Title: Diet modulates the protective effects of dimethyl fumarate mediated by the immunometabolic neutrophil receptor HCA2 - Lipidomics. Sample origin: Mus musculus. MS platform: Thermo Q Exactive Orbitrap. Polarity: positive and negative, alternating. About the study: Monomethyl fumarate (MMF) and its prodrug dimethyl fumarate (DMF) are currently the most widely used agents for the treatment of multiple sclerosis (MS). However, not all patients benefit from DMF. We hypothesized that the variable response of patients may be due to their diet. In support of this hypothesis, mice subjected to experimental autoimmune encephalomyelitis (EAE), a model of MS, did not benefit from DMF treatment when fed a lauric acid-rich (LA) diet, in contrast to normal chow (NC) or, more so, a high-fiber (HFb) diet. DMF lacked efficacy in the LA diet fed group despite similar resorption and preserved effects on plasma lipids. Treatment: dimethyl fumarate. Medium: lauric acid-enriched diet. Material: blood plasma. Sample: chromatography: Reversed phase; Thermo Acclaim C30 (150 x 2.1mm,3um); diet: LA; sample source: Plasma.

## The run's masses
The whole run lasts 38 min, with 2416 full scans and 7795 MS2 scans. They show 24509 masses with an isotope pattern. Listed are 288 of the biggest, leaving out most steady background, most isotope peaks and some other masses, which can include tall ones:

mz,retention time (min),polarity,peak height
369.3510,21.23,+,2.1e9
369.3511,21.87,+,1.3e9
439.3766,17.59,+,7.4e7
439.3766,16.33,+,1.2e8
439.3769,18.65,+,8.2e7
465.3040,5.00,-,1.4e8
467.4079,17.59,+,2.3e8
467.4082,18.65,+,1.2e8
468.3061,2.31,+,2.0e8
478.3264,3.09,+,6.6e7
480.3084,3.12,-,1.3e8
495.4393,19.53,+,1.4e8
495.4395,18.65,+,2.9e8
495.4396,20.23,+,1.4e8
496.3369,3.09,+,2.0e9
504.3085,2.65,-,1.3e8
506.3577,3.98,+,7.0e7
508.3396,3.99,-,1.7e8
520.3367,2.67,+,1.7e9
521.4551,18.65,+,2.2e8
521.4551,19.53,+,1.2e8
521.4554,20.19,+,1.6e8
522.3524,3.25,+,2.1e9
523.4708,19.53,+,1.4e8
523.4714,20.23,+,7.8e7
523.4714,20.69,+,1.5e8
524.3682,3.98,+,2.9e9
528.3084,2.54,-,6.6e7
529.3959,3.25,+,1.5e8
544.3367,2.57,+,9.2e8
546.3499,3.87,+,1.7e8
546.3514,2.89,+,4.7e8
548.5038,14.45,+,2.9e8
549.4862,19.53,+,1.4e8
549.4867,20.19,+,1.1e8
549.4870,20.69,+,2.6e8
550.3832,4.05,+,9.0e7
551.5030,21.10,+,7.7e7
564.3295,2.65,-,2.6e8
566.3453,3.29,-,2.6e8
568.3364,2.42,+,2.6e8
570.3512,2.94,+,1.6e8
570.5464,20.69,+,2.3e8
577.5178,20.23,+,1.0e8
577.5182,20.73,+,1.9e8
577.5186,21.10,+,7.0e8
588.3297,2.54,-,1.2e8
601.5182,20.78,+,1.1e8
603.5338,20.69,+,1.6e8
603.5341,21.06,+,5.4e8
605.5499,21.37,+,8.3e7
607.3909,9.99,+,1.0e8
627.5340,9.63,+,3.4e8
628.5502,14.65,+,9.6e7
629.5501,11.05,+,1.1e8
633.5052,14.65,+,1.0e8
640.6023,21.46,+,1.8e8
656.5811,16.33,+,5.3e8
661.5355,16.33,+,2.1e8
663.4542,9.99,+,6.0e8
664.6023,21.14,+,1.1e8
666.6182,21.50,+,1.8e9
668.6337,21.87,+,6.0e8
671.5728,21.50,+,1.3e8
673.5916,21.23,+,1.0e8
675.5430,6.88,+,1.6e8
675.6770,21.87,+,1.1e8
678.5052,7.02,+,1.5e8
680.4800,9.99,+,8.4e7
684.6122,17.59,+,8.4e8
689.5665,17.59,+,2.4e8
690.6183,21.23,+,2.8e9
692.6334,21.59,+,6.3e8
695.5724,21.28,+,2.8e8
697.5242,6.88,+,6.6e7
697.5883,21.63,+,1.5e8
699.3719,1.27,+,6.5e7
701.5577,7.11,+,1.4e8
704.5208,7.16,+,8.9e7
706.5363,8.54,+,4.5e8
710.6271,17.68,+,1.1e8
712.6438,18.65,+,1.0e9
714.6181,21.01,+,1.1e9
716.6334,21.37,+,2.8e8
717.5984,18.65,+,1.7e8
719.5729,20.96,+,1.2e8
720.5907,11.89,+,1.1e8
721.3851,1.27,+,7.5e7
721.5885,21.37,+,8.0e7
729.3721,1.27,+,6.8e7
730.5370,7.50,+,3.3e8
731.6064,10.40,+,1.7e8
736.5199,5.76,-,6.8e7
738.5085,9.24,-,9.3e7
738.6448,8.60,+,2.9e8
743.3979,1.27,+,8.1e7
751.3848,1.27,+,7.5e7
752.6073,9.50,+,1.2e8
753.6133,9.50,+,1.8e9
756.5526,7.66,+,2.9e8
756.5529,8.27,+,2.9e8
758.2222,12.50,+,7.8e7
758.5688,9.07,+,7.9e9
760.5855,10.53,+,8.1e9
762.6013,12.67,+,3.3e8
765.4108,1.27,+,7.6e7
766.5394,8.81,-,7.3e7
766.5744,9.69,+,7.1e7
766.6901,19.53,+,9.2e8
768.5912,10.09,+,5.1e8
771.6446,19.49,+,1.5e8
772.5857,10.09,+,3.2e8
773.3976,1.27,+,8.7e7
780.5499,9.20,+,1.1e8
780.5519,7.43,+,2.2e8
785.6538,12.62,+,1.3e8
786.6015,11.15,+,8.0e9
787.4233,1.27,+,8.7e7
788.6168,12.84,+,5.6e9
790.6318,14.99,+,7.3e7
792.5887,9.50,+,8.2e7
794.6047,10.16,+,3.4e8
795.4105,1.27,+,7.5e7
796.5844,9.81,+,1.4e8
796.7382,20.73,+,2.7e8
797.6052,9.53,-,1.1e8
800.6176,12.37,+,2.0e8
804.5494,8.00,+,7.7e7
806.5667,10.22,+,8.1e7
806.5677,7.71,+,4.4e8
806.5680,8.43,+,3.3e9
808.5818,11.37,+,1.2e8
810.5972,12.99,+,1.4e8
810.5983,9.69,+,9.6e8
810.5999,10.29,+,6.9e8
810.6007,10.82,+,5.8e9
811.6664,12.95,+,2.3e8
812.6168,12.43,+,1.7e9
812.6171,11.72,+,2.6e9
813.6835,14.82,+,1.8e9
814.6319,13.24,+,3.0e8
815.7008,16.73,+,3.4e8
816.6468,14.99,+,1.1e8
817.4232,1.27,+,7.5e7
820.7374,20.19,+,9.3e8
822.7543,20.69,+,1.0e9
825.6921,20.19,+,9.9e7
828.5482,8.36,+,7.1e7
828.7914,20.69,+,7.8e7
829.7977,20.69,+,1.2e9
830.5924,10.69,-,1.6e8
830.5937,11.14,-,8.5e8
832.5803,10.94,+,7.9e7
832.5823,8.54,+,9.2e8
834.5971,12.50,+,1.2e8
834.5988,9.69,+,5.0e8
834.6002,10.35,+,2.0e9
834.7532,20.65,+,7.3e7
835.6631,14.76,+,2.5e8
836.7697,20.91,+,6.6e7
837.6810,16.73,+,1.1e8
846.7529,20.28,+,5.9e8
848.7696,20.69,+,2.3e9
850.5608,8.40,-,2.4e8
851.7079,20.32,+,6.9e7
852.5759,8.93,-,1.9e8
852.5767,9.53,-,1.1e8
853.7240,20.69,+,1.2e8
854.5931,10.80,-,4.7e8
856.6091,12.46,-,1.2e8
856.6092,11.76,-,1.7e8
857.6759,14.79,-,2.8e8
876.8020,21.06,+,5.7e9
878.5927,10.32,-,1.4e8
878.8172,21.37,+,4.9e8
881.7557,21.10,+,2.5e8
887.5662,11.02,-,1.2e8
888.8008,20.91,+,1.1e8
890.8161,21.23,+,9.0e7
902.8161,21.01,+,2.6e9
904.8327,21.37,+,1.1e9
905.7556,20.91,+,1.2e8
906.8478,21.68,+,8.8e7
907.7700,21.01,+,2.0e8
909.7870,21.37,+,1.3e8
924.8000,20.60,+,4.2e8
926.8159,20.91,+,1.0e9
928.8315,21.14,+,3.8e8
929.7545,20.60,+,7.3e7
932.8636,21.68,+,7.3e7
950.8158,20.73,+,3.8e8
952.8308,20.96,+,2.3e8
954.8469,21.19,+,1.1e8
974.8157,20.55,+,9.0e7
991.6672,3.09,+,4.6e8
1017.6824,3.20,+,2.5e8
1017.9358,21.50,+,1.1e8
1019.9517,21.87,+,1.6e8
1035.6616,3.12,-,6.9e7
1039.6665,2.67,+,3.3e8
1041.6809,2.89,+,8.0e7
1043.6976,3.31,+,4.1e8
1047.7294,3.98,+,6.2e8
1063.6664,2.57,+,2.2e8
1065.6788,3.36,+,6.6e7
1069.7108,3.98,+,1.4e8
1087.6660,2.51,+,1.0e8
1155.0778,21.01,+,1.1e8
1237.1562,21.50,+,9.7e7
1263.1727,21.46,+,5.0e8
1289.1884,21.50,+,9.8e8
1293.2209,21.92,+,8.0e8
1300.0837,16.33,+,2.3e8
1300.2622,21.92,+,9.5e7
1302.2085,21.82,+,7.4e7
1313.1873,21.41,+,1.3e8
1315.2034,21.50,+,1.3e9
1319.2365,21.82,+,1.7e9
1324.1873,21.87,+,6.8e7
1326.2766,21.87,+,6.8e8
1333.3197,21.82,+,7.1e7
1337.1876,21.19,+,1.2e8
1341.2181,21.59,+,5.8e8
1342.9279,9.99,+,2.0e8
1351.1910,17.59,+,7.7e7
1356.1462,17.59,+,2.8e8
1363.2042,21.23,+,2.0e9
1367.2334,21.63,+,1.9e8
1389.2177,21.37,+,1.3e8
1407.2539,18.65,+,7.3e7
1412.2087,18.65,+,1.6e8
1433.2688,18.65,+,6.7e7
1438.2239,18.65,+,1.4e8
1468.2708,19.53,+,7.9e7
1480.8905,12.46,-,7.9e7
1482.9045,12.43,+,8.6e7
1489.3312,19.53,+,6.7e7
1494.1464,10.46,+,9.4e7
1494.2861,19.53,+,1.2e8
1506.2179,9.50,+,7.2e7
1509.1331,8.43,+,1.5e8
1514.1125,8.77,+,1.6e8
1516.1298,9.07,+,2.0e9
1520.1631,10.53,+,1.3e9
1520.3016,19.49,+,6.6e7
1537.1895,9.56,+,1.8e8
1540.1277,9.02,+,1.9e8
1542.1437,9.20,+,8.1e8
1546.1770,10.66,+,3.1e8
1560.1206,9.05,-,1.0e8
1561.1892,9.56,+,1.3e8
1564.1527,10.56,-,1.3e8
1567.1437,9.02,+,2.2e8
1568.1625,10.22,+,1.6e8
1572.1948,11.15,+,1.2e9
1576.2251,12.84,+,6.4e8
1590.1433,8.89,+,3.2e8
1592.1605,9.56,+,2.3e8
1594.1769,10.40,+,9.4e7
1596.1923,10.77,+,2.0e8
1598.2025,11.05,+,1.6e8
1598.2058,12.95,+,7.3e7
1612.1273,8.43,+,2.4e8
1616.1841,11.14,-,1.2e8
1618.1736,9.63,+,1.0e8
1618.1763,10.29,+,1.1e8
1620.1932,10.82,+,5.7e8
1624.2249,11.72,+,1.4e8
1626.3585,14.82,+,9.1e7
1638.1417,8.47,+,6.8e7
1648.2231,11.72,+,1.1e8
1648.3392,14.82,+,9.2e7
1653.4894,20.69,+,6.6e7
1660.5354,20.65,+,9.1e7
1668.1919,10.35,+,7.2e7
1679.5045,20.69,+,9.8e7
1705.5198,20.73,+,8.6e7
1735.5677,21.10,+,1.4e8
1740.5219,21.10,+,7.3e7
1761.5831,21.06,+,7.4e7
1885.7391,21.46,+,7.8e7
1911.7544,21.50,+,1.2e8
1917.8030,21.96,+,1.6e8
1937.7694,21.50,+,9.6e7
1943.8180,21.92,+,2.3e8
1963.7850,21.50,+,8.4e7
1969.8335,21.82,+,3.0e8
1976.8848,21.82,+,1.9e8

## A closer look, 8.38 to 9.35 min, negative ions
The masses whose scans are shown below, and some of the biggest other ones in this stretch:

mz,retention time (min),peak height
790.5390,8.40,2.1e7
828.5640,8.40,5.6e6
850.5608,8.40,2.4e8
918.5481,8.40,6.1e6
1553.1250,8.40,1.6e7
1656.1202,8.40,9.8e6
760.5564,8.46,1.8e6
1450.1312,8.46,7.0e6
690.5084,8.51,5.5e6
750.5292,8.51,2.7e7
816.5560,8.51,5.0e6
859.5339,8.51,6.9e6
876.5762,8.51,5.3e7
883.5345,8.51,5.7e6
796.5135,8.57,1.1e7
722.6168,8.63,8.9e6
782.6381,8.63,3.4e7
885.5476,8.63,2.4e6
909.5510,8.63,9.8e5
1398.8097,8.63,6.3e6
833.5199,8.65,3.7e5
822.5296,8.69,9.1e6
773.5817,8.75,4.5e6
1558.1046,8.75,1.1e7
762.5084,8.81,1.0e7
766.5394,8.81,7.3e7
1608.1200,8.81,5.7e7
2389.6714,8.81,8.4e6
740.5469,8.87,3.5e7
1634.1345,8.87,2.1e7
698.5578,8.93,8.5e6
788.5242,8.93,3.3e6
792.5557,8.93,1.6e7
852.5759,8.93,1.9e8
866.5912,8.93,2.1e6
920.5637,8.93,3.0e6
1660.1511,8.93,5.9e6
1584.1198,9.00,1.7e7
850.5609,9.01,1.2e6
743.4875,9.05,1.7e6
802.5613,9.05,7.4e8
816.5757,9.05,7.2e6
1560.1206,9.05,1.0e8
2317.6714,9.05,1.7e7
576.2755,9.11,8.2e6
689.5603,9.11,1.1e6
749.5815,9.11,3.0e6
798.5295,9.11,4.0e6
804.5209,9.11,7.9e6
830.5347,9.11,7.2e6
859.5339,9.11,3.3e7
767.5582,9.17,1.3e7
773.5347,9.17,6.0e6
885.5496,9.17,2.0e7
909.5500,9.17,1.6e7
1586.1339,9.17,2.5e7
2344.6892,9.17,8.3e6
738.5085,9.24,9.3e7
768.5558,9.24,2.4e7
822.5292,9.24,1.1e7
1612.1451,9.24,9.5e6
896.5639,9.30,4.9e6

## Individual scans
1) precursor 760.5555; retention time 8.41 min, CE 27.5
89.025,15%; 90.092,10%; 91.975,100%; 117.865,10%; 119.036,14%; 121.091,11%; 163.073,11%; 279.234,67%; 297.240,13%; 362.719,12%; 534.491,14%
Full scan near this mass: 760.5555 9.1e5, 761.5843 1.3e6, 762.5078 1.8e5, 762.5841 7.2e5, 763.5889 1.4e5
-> Composition C41H78NO11-; not identified further. Likely class: Sphingolipids. Another ion of the same compound would help confirm this.
Peak assignments: 534.491 = C34H64NO3-; 279.234 = C18H31O2-; 119.036 = C4H7O4-; 90.092 = C4H12NO-; 89.025 = C3H5O3-

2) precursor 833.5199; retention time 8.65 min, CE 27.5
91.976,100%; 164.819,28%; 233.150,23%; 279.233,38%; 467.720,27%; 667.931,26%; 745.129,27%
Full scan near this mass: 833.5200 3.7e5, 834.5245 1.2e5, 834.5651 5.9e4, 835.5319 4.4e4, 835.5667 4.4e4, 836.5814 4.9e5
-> Tentative composition C43H78O13P-.
Peak assignments: 279.233 = C18H31O2-

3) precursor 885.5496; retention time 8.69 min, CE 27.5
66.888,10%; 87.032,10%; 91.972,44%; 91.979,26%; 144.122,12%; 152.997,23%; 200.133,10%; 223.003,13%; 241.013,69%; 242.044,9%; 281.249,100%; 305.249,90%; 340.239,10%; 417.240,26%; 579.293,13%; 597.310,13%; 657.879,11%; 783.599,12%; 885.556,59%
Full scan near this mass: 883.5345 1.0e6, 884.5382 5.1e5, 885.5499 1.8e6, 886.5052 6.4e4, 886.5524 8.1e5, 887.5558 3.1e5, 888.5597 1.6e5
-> Fragments are those of a phosphatidylinositol. Mass fits PI 18:1_20:3, C47H83O13P, as [M-H]-.
Peak assignments: 885.556 = C47H82O13P- (precursor); 597.310 = C27H50O12P-; 579.293 = C27H48O11P-; 305.249 = C20H33O2-; 281.249 = C18H33O2-; 241.013 = C6H10O8P-; 152.997 = C3H6O5P-

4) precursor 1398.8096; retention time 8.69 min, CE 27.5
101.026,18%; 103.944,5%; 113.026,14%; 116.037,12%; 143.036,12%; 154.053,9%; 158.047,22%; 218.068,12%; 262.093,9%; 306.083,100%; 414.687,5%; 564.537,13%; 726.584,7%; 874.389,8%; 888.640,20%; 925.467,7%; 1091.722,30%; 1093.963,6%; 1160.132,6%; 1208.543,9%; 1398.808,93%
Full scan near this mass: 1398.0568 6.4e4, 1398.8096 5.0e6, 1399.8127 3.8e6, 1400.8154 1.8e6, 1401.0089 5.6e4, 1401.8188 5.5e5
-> Composition C67H120N3O27-; not identified further.
Peak assignments: 1398.808 = C67H120N3O27- (precursor); 306.083 = C11H16NO9-; 262.093 = C10H16NO7-; 218.068 = C8H12NO6-; 158.047 = C6H8NO4-; 154.053 = C7H8NO3-; 143.036 = C6H7O4-; 116.037 = C4H6NO3-; 113.026 = C5H5O3-; 101.026 = C4H5O3-

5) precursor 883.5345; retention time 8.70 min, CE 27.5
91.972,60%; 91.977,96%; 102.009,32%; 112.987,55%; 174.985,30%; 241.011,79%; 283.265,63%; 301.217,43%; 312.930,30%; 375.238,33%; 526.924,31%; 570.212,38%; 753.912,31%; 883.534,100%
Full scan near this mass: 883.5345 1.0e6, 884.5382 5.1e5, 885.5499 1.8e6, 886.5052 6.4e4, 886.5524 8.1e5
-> Level 3: PI 18:0_20:5 | C47H81O13P | [M-H]-.
Peak assignments: 883.534 = C47H80O13P- (precursor); 375.238 = C19H35O7-; 301.217 = C20H29O2-; 283.265 = C18H35O2-; 241.011 = C6H10O8P-; 112.987 = C4HO4-

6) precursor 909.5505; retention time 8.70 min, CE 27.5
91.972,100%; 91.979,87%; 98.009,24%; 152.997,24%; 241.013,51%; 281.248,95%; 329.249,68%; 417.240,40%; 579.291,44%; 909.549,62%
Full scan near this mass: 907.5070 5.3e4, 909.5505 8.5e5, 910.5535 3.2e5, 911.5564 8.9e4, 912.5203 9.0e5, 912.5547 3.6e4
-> Lipid: PI 18:1_22:5 (C49H83O13P, [M-H]-).
Peak assignments: 909.549 = C49H82O13P- (precursor); 579.291 = C27H48O11P-; 329.249 = C22H33O2-; 281.248 = C18H33O2-; 241.013 = C6H10O8P-; 152.997 = C3H6O5P-

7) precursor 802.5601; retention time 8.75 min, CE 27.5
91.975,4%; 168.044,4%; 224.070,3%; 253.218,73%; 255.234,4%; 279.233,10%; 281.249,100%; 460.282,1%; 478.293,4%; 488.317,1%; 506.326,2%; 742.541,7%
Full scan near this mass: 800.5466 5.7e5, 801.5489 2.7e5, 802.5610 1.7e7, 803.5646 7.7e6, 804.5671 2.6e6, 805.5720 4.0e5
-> Lipid: PC 16:1_18:1 (C42H80NO8P, [M+HCOO]-).
Peak assignments: 742.541 = C41H77NO8P- (C2H4O2 lost); 478.293 = C23H45NO7P-; 281.249 = C18H33O2-; 279.233 = C18H31O2-; 255.234 = C16H31O2-; 253.218 = C16H29O2-; 168.044 = C4H11NO4P-

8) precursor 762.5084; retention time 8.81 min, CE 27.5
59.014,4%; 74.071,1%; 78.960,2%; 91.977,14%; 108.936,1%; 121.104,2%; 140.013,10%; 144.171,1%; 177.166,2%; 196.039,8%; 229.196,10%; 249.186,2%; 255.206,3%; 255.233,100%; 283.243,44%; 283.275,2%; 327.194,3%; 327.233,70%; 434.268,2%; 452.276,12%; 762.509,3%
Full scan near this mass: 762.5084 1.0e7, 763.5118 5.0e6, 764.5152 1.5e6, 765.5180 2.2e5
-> Level 3: PE 16:0_22:6 | C43H74NO8P | [M-H]-.
Peak assignments: 762.509 = C43H73NO8P- (precursor); 452.276 = C21H43NO7P-; 283.243 = C21H31-; 255.233 = C16H31O2-; 229.196 = C17H25-; 196.039 = C5H11NO5P-; 140.013 = C2H7NO4P-; 59.014 = C2H3O2-

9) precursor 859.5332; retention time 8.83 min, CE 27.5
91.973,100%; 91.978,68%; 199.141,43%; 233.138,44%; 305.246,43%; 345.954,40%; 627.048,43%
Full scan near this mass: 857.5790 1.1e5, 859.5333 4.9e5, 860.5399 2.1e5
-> Composition C45H80O13P-; not identified further. A better scan would help confirm this. Much of the strong signal is not assigned to this ion.

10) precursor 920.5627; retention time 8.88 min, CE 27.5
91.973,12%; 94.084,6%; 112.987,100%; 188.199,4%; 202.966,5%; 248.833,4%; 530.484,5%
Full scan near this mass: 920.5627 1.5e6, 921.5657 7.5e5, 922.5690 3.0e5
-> Composition C48H84NNaO12P-; not identified further. Another ion of the same compound would help confirm this.

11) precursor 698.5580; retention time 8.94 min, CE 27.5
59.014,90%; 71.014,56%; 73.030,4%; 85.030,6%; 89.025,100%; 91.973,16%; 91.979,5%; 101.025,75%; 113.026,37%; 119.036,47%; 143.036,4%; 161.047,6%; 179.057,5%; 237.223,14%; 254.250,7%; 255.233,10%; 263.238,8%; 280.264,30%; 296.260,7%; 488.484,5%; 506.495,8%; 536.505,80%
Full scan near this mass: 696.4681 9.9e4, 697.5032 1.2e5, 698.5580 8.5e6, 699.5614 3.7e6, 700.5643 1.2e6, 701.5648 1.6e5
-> [M-H]- of HexCer 34:1;O2, C40H77NO8.
Peak assignments: 536.505 = C34H66NO3-; 506.495 = C33H64NO2-; 488.484 = C33H62NO-; 296.260 = C18H34NO2-; 280.264 = C18H34NO-; 263.238 = C18H31O-; 255.233 = C16H31O2-; 254.250 = C16H32NO-; 237.223 = C16H29O-; 179.057 = C6H11O6-; 161.047 = C6H9O5-; 143.036 = C6H7O4-; 119.036 = C4H7O4-; 113.026 = C5H5O3-; 101.025 = C4H5O3-; 89.025 = C3H5O3-; 85.030 = C4H5O2-; 71.014 = C3H3O2-; 59.014 = C2H3O2-

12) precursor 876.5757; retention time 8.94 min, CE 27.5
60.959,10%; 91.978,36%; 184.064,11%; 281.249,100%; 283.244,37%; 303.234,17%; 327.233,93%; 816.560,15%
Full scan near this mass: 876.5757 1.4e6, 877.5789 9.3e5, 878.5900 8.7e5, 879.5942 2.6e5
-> Fragments are those of a phosphatidylcholine. Mass fits PC 18:1_22:6, C48H82NO8P, as [M+HCOO]-.
Peak assignments: 816.560 = C47H79NO8P- (C2H4O2 lost); 303.234 = C20H31O2-; 283.244 = C21H31-; 281.249 = C18H33O2-

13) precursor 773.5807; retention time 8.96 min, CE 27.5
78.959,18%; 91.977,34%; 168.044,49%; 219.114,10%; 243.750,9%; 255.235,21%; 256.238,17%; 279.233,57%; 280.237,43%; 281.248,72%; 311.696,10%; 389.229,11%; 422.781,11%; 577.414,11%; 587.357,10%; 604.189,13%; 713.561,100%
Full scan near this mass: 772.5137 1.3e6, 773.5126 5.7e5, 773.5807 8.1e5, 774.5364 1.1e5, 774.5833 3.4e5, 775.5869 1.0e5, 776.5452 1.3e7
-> SM 36:2;O2, C41H81N2O6P, [M+HCOO]-; sphingomyelin by its class-specific fragments.
Peak assignments: 713.561 = C40H78N2O6P- (C2H4O2 lost); 281.248 = C18H33O2-; 279.233 = C18H31O2-; 255.235 = C16H31O2-; 219.114 = C12H15N2O2-; 168.044 = C4H11NO4P-; 78.959 = O3P-

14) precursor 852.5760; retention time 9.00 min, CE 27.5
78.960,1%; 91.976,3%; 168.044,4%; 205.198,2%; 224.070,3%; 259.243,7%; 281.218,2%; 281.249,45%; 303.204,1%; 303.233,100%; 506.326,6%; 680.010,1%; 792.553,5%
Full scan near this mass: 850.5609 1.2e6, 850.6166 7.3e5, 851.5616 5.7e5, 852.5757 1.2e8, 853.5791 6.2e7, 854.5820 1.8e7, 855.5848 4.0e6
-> [M+HCOO]- of PC 18:1_20:4, C46H82NO8P (rule-based lipid annotation).
Peak assignments: 792.553 = C45H79NO8P- (C2H4O2 lost); 506.326 = C25H49NO7P-; 303.233 = C20H31O2-; 281.249 = C18H33O2-; 259.243 = C19H31-; 168.044 = C4H11NO4P-

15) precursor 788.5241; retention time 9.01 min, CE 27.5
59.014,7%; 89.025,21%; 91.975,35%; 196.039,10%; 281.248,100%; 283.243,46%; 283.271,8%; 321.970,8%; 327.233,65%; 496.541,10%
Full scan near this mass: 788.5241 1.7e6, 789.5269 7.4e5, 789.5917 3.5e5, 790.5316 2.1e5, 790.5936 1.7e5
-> phosphatidylethanolamine; PE 18:1_22:6; C45H76NO8P; [M-H]-.
Peak assignments: 283.243 = C21H31-; 281.248 = C18H33O2-; 196.039 = C5H11NO5P-; 89.025 = C3H5O3-; 59.014 = C2H3O2-

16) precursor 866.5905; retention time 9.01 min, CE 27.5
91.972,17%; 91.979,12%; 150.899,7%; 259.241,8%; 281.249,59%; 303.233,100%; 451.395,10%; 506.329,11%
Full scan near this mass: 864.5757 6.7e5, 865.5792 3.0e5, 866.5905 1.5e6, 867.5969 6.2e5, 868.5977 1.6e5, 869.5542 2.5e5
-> Composition C48H85NO10P-; not identified further. Likely class: Glycerophospholipids.
Peak assignments: 506.329 = C25H49NO7P-; 303.233 = C20H31O2-; 281.249 = C18H33O2-

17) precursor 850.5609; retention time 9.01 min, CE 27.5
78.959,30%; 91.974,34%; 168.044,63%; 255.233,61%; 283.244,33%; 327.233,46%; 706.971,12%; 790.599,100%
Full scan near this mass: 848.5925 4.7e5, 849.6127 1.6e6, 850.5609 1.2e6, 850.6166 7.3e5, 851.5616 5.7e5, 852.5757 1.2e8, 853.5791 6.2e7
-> Tentative composition C47H81NO10P-. Likely class: Glycerophospholipids.
Peak assignments: 283.244 = C21H31-; 255.233 = C16H31O2-; 168.044 = C4H11NO4P-; 78.959 = O3P-

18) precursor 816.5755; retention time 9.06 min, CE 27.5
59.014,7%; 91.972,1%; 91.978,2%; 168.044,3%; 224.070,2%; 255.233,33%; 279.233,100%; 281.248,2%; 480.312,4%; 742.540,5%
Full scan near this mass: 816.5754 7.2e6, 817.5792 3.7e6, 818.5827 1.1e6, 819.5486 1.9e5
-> [M+CH3COO]- of PC 16:0_18:2, C42H80NO8P (rule-based lipid annotation).
Peak assignments: 742.540 = C41H77NO8P- (C3H6O2 lost); 480.312 = C23H47NO7P-; 279.233 = C18H31O2-; 255.233 = C16H31O2-; 59.014 = C2H3O2-

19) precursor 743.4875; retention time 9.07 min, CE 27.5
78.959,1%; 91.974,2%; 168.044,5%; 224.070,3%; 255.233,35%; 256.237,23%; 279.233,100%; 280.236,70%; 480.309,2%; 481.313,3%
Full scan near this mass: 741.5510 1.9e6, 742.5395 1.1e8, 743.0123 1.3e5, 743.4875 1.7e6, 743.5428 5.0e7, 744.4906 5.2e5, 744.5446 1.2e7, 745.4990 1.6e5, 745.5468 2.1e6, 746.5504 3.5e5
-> Composition C40H72O10P-; not identified further.
Peak assignments: 279.233 = C18H31O2-; 255.233 = C16H31O2-

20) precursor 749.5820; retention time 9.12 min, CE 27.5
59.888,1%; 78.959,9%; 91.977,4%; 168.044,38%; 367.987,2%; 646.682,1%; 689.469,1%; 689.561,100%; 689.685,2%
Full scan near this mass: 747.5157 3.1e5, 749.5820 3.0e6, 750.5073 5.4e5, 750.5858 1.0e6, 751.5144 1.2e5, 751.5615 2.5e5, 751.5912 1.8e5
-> Fragments are those of a sphingomyelin. Mass fits SM 34:0;O2, C39H81N2O6P, as [M+HCOO]-.
Peak assignments: 689.561 = C38H78N2O6P- (C2H4O2 lost); 168.044 = C4H11NO4P-; 78.959 = O3P-

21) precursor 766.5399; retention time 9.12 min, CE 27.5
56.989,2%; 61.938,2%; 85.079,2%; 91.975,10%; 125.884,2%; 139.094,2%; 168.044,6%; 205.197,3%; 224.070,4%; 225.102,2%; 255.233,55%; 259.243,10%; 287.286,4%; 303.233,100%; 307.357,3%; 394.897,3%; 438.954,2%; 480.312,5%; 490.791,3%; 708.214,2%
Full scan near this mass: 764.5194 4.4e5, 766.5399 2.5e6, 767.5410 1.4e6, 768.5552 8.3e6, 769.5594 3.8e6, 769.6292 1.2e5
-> C43H77NO8P-; most likely C43H78NO8P as [M-H]-. No structure assigned.
Peak assignments: 480.312 = C23H47NO7P-; 303.233 = C20H31O2-; 259.243 = C19H31-; 255.233 = C16H31O2-; 168.044 = C4H11NO4P-
Structure candidates for C43H78NO8P [M-H]-, most likely first: CCCCCC=CCC=CCC=CCC=CCCCC(=O)OC(COC(=O)CCCCCCCCCCCCCCC)COP(=O)(O)OCCN(C)C (17%); CCC=CCC=CCC=CCC=CCCCCCCC(=O)OCC(COP(=O)(O)OCCN(C)C)OC(=O)CCCCCCCCCCCCCCC (6%); other (77%)

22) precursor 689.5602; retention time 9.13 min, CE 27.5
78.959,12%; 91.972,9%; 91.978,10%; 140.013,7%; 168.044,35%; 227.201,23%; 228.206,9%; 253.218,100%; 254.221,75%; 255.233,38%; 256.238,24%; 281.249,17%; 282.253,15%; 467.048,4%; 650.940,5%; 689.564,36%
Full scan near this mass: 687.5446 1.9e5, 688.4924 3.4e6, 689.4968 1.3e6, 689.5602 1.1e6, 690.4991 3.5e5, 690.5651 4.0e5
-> Elutes with scan 20, which has this ion among its fragments, so it may be a piece formed before the scan. Without that clue: Tentative composition C38H78N2O6P-. Another ion of the same compound would help confirm this. The spectrum may be mixed.
Peak assignments: 689.564 = C38H78N2O6P- (precursor); 281.249 = C18H33O2-; 255.233 = C16H31O2-; 253.218 = C16H29O2-; 227.201 = C14H27O2-; 168.044 = C4H11NO4P-; 140.013 = C2H7NO4P-; 78.959 = O3P-

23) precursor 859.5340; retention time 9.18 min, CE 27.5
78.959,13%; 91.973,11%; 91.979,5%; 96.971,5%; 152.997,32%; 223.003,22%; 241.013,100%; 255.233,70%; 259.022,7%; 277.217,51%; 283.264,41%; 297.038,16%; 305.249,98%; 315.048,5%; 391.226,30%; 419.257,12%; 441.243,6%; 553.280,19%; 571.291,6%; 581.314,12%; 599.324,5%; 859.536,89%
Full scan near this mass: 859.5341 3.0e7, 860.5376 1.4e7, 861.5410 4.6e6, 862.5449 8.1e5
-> phosphatidylinositol; PI 36:3; C45H81O13P; [M-H]-.
Peak assignments: 859.536 = C45H80O13P- (precursor); 599.324 = C27H52O12P-; 581.314 = C27H50O11P-; 571.291 = C25H48O12P-; 553.280 = C25H46O11P-; 391.226 = C19H36O6P-; 305.249 = C20H33O2-; 283.264 = C18H35O2-; 277.217 = C18H29O2-; 259.022 = C6H12O9P-; 255.233 = C16H31O2-; 241.013 = C6H10O8P-; 152.997 = C3H6O5P-; 96.971 = H2O4P-; 78.959 = O3P-

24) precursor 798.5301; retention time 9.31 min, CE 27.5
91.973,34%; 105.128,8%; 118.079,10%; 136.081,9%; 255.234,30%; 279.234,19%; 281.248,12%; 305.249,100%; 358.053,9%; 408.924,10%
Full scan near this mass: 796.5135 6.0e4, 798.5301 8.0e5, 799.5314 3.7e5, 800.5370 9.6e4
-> A weak lead: PC 34:4, C42H76NO8P, [M+HCOO]-.
Peak assignments: 305.249 = C20H33O2-; 281.248 = C18H33O2-; 279.234 = C18H31O2-; 255.234 = C16H31O2-

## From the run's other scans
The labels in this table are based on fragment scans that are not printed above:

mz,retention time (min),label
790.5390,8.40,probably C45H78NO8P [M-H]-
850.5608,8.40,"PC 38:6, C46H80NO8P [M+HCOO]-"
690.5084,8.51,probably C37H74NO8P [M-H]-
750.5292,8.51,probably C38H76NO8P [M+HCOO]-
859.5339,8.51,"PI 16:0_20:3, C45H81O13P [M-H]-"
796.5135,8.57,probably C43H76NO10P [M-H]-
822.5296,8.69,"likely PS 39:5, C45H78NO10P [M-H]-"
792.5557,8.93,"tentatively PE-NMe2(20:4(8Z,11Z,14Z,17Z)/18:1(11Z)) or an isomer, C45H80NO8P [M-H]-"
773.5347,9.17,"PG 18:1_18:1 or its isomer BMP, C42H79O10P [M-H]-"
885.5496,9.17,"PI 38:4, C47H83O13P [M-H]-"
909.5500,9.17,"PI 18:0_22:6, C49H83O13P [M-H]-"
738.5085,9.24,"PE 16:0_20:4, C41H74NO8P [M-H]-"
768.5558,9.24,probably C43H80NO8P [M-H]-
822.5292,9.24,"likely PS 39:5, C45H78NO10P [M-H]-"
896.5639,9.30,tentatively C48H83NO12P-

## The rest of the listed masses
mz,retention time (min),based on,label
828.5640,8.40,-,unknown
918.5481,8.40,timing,probably [M+HCOO+HCOONa]- of the molecule that gives 850.5608 (PC 38:6)
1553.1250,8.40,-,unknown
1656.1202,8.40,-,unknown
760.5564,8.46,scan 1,probably C41H78NO11-
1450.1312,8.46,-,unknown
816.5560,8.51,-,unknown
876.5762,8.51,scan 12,"PC 18:1_22:6, C48H82NO8P [M+HCOO]-"
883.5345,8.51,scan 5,"PI 18:0_20:5, C47H81O13P [M-H]-"
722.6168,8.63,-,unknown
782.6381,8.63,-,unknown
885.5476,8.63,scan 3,"PI 18:1_20:3, C47H83O13P [M-H]-"
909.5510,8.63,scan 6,"PI 18:1_22:5, C49H83O13P [M-H]-"
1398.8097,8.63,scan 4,C67H120N3O27-
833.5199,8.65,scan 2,tentatively C43H78O13P-
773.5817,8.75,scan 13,"SM 36:2;O2, C41H81N2O6P [M+HCOO]-"
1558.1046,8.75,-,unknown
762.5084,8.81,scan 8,"PE 16:0_22:6, C43H74NO8P [M-H]-"
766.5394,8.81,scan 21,probably C43H78NO8P [M-H]-
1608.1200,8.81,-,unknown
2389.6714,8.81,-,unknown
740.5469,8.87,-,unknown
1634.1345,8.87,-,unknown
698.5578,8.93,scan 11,"HexCer 34:1;O2, C40H77NO8 [M-H]-"
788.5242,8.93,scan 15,"PE 18:1_22:6, C45H76NO8P [M-H]-"
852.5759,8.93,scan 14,"PC 18:1_20:4, C46H82NO8P [M+HCOO]-"
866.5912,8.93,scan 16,C48H85NO10P-
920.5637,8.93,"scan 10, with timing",probably [M+HCOO+HCOONa]- of the molecule that gives 852.5759 (PC 18:1_20:4)
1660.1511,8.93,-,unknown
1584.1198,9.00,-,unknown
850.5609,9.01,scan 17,tentatively C47H81NO10P-
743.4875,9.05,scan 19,C40H72O10P-
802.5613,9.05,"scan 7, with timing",probably [M+HCOO]- of the molecule that gives 816.5757 (PC 16:0_18:2)
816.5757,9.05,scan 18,"PC 16:0_18:2, C42H80NO8P [M+CH3COO]-"
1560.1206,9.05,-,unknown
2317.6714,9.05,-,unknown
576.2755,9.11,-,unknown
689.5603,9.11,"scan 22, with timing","C38H78N2O6P-, probably an in-source fragment of the molecule that gives 749.5815 (SM 34:0;O2)"
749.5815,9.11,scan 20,"SM 34:0;O2, C39H81N2O6P [M+HCOO]-"
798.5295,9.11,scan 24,"tentatively PC 34:4, C42H76NO8P [M+HCOO]-"
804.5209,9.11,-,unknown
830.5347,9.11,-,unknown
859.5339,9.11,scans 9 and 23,"PI 36:3, C45H81O13P [M-H]-"
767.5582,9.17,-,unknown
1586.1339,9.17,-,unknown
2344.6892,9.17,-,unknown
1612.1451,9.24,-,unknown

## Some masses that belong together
- At 8.40 min, 2 masses probably come from one molecule, PC 38:6 (C46H80NO8P): 850.5608 [M+HCOO]- and 918.5481 [M+HCOO+HCOONa]-.
- At 8.93 min, 2 masses probably come from one molecule, PC 18:1_20:4 (C46H82NO8P): 852.5759 [M+HCOO]- and 920.5637 [M+HCOO+HCOONa]-.
- At 9.05 min, 2 masses probably come from one molecule, PC 16:0_18:2 (C42H80NO8P): 816.5757 [M+CH3COO]- and 802.5613 [M+HCOO]-.
- At 9.11 min, 2 masses probably come from one molecule, SM 34:0;O2 (C39H81N2O6P): 749.5815 [M+HCOO]- and 689.5603 fragment.